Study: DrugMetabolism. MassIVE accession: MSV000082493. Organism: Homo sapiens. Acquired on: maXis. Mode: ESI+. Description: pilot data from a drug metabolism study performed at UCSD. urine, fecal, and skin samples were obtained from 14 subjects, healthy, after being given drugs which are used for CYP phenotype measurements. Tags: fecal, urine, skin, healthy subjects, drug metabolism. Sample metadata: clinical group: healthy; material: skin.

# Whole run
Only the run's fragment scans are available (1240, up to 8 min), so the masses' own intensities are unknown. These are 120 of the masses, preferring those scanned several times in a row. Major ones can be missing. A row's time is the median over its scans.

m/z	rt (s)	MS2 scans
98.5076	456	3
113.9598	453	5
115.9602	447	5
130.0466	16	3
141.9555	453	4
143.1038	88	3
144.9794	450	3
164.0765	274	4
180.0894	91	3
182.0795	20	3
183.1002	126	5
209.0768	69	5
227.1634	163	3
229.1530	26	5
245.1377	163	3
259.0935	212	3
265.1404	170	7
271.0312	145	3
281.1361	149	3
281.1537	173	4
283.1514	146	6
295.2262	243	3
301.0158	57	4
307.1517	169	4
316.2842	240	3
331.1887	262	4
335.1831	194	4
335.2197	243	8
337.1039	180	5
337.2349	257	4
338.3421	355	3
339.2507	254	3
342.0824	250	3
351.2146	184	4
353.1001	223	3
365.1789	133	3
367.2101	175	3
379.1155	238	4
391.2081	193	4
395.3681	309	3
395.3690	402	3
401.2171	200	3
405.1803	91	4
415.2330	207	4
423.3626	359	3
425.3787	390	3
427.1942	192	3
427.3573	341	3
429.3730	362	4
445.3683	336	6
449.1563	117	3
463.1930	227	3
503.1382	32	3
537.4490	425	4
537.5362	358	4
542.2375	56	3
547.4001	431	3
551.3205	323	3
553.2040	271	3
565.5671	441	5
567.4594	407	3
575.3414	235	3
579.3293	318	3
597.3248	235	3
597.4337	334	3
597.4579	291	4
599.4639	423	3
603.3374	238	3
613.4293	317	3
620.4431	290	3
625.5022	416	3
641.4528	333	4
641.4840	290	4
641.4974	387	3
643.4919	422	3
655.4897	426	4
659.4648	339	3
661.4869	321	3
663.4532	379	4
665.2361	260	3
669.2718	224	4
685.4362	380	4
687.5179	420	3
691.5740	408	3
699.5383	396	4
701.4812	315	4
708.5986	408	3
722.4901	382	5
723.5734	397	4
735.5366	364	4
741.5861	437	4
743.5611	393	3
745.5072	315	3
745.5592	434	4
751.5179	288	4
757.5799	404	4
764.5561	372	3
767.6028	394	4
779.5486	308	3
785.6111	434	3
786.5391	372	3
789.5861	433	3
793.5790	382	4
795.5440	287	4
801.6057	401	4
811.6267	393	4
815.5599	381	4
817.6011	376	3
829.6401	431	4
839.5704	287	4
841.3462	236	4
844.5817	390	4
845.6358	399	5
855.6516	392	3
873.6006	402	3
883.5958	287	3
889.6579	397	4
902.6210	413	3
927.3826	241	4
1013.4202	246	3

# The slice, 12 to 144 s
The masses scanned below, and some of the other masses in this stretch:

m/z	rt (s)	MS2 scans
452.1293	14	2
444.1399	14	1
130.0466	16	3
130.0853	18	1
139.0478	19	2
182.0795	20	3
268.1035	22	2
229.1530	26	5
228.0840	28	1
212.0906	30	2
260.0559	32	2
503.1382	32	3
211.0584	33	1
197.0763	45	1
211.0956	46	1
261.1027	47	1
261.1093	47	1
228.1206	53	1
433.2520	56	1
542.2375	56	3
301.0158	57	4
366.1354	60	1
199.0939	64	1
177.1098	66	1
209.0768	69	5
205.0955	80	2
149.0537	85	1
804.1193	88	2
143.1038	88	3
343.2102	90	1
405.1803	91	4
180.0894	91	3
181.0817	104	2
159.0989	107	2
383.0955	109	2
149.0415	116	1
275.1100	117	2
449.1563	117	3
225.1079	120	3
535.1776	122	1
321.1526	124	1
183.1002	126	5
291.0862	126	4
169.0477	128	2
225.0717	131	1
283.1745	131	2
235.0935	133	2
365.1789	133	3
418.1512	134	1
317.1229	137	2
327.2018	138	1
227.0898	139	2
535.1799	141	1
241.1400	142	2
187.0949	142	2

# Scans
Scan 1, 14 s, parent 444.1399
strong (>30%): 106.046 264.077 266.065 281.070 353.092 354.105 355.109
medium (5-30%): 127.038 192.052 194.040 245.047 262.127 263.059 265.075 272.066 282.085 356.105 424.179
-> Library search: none. Formula candidates: C22H26N3O3S2+, score 0.13. Mass differences fit C6H10O5 to 282.085, C6H12O6 to 264.077.

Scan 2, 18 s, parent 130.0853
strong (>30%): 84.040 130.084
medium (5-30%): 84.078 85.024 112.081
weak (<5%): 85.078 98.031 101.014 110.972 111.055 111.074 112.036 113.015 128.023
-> The ion is C6H12NO2+.

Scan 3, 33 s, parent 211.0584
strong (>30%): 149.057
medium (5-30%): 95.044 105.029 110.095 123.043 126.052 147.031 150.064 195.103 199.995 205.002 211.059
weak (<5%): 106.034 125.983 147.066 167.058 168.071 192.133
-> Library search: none. Formula candidates: C4H12N4O4P+, score 0.21; C10H11O5+, score 0.15.

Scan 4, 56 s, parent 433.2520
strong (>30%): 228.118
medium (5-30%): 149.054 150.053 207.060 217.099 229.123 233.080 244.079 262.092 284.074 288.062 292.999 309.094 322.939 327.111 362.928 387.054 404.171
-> [2M+Na]+ of C9H19NO4; a weak lead is Dexpanthenol, CC(C)(CO)C(O)C(=O)NCCCO or something close to it. This ion alone may not settle the call. (p = 0.52).
Assigned peaks:
244.079 C8H15NNaO6+
233.080 C13H13O4+
228.118 C9H19NNaO4+
149.054 C4H9N2O4+

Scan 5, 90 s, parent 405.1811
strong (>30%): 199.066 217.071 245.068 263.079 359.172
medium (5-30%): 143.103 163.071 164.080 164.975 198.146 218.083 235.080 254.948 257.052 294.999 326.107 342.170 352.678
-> Best ion formula, uncertain: C24H25N2O4+. A better scan would help confirm this. (p = 0.78).
Assigned peaks:
359.172 C23H23N2O2+ (loss of CH2O2)
263.079 C16H11N2O2+
257.052 C13H9N2O4+
245.068 C16H9N2O+
163.071 C5H11N2O4+

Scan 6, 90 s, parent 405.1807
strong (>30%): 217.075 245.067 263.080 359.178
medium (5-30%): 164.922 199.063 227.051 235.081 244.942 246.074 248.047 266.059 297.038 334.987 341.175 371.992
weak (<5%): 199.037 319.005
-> Best ion formula, uncertain: C24H25N2O4+. A better scan would help confirm this. (p = 0.78).
Assigned peaks:
263.080 C16H11N2O2+
246.074 C13H12NO4+
217.075 C15H9N2+
199.037 C12H7O3+

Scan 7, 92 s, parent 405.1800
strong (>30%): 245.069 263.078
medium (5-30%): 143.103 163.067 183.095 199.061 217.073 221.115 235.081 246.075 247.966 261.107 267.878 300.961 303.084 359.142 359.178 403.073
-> Best ion formula, uncertain: C24H25N2O4+. A better scan would help confirm this. (p = 0.76).
Assigned peaks:
359.178 C23H23N2O2+ (loss of CH2O2)
263.078 C16H11N2O2+
245.069 C16H9N2O+
221.115 C13H17O3+

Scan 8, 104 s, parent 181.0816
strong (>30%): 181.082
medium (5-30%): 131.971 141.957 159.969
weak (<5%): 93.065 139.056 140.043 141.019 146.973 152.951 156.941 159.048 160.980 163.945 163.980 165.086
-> Likely inorganic or metal-containing ion. A better scan would help confirm this. (p = 0.56)

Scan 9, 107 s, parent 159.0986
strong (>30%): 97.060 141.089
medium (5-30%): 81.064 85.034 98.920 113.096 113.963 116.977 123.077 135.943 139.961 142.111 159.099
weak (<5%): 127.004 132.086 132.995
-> Best ion formula, uncertain: C6H16NaO3+. This ion alone may not settle the call. (p = 0.59).
Assigned peaks:
159.099 precursor
141.089 C6H14NaO2+ (loss of H2O)
97.060 C4H10NaO+ (loss of C2H6O2)

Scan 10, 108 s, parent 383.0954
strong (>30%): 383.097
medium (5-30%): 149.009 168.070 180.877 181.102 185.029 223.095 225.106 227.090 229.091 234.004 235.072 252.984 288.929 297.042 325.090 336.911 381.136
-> Best ion formula, uncertain: C15H20NaO10+. A better scan would help confirm this.

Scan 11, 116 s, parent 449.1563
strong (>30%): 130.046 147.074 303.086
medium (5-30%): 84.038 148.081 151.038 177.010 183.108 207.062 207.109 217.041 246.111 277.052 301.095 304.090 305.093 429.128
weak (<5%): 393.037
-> Likely formula C21H24N2O9 ([M+H]+, ion C21H25N2O9+). A better scan would help confirm this. (p = 0.82).
Possible structures for C21H24N2O9 [M+H]+ (probability):
NC(=O)CCC(NCc1c(O)cc(O)c2c1OC(c1ccc(O)c(O)c1)C(O)C2)C(=O)O (in silico), p=0.12
none of these, p=0.88
Assigned peaks:
303.086 C16H15O6+
301.095 C19H13N2O2+
277.052 C10H13O9+
246.111 C14H16NO3+
151.038 C8H7O3+
147.074 C5H11N2O3+

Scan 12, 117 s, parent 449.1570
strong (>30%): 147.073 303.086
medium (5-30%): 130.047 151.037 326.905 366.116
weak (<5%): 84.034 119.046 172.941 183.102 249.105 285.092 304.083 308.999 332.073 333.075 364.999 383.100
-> Likely formula C21H24N2O9 ([M+H]+, ion C21H25N2O9+).

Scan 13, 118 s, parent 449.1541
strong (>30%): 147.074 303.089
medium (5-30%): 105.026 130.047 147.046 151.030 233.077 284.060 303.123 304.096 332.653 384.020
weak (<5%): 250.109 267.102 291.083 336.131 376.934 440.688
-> Likely formula C21H24N2O9 ([M+H]+, ion C21H25N2O9+). A better scan would help confirm this. (p = 0.82).
Possible structures for C21H24N2O9 [M+H]+ (probability):
NC(=O)CCC(NCc1c(O)cc(O)c2c1OC(c1ccc(O)c(O)c1)C(O)C2)C(=O)O (in silico), p=0.12
none of these, p=0.88
Assigned peaks:
304.096 C19H14NO3+
303.123 C17H19O5+
267.102 C17H15O3+
147.074 C5H11N2O3+

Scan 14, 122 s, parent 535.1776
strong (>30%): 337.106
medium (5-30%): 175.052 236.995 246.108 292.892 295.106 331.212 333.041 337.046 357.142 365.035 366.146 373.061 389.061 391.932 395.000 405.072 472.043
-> Best ion formula, uncertain: C25H26F3N4O6+. A better scan would help confirm this. (p = 0.77).
Assigned peaks:
389.061 C20H12F3O5+
365.035 C16H8F3N2O5+

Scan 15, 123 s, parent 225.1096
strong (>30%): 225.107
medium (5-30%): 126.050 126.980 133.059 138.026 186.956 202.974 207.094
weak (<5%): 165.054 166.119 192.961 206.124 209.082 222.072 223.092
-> Best ion formula, uncertain: C10H18NaO4+. This spectrum alone may not be enough to confirm it.

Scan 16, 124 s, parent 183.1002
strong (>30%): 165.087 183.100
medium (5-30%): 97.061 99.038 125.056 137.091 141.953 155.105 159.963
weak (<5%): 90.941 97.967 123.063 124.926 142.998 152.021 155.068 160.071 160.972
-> Best ion formula, uncertain: C10H15O3+.

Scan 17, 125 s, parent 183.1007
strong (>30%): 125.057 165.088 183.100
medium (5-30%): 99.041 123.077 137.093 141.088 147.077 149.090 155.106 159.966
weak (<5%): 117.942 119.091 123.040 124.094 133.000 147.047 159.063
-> Best ion formula, uncertain: C10H15O3+.

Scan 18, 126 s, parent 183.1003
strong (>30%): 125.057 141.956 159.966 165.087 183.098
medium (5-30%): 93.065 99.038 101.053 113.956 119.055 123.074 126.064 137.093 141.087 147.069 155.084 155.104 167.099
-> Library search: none. No formula scored well. Mass differences fit CO to 155.104, CH2O2 to 137.093.

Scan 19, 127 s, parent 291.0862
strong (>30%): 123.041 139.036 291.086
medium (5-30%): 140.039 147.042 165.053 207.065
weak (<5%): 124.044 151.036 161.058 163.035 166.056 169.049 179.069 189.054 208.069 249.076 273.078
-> The ion is C15H15O6+. A better scan would help confirm this. Some main peaks are unassigned, so the spectrum may be mixed.

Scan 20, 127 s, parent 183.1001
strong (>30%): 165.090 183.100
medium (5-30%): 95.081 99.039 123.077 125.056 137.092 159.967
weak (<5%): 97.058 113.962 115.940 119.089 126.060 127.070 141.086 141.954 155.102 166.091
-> Best ion formula, uncertain: C10H15O3+.

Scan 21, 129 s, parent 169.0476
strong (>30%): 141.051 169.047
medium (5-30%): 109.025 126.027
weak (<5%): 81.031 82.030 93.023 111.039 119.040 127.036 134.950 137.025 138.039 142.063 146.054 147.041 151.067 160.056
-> Best ion formula, uncertain: C8H9O4+. A better scan would help confirm this.

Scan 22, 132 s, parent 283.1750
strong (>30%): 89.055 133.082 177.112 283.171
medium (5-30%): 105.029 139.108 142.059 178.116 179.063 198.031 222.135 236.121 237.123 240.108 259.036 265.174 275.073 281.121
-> Best ion formula, uncertain: C12H27O7+. Some main peaks are unassigned, so the spectrum may be mixed.

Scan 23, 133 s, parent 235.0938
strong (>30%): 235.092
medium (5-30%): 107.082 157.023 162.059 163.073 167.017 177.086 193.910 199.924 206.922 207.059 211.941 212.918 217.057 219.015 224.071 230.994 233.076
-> The ion is C11H16NaO4+. This ion alone may not settle the call.

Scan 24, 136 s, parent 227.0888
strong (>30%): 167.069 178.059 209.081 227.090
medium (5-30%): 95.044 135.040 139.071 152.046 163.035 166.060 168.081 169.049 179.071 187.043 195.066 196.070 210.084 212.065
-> Likely formula C11H14O5 ([M+H]+, ion C11H15O5+). A better scan would help confirm this. (p = 0.78).
Assigned peaks:
227.090 precursor
209.081 C11H13O4+ (loss of H2O)
195.066 C10H11O4+ (loss of CH4O)
179.071 C10H11O3+ (loss of CH4O2)
169.049 C8H9O4+ (loss of C3H6O)
167.069 C9H11O3+ (loss of C2H4O2)

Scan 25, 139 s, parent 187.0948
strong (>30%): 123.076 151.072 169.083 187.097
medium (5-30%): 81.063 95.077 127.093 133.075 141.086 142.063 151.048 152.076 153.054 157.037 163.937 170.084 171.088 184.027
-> The ion is C9H15O4+. A better scan would help confirm this.

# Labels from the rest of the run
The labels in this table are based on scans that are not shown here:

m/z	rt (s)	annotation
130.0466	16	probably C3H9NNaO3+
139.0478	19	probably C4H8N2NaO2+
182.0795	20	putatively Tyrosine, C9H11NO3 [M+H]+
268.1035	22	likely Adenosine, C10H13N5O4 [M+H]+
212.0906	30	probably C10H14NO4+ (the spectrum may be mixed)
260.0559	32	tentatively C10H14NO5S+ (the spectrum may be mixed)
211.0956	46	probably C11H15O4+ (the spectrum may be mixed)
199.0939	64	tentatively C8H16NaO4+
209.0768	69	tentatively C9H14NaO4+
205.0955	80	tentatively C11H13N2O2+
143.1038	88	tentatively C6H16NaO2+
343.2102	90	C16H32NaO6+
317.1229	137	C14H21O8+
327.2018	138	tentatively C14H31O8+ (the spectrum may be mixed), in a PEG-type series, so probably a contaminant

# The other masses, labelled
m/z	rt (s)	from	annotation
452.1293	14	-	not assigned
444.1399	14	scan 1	not assigned
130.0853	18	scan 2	probably C6H12NO2+
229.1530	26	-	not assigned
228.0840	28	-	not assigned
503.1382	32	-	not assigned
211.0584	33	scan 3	not assigned
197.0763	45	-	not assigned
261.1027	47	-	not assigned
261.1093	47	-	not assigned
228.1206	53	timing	probably [M+Na]+ of the molecule that gives 433.2520 (tentatively Dexpanthenol or an isomer)
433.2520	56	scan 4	tentatively Dexpanthenol or an isomer, C9H19NO4 [2M+Na]+
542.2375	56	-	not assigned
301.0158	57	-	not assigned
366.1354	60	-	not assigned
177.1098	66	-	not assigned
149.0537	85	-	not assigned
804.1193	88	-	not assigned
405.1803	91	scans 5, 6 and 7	tentatively C24H25N2O4+
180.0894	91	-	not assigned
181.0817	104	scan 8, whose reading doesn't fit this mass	not assigned
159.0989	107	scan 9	tentatively C6H16NaO3+
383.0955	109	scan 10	tentatively C15H20NaO10+
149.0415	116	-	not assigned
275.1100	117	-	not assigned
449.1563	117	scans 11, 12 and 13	probably C21H24N2O9 [M+H]+
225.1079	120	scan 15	tentatively C10H18NaO4+
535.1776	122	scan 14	tentatively C25H26F3N4O6+
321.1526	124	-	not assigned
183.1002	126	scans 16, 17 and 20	tentatively C10H15O3+
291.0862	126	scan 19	probably C15H15O6+ (the spectrum may be mixed)
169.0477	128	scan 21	tentatively C8H9O4+
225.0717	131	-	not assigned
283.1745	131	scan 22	tentatively C12H27O7+ (the spectrum may be mixed), in a PEG-type series, so probably a contaminant
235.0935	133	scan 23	probably C11H16NaO4+
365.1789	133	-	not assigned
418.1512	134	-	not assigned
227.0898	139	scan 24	probably C11H14O5 [M+H]+
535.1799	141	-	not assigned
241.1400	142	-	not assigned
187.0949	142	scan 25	probably C9H15O4+

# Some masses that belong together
- At 56 s, 2 masses probably come from one molecule, tentatively Dexpanthenol or an isomer (C9H19NO4): 433.2520 [2M+Na]+ and 228.1206 [M+Na]+.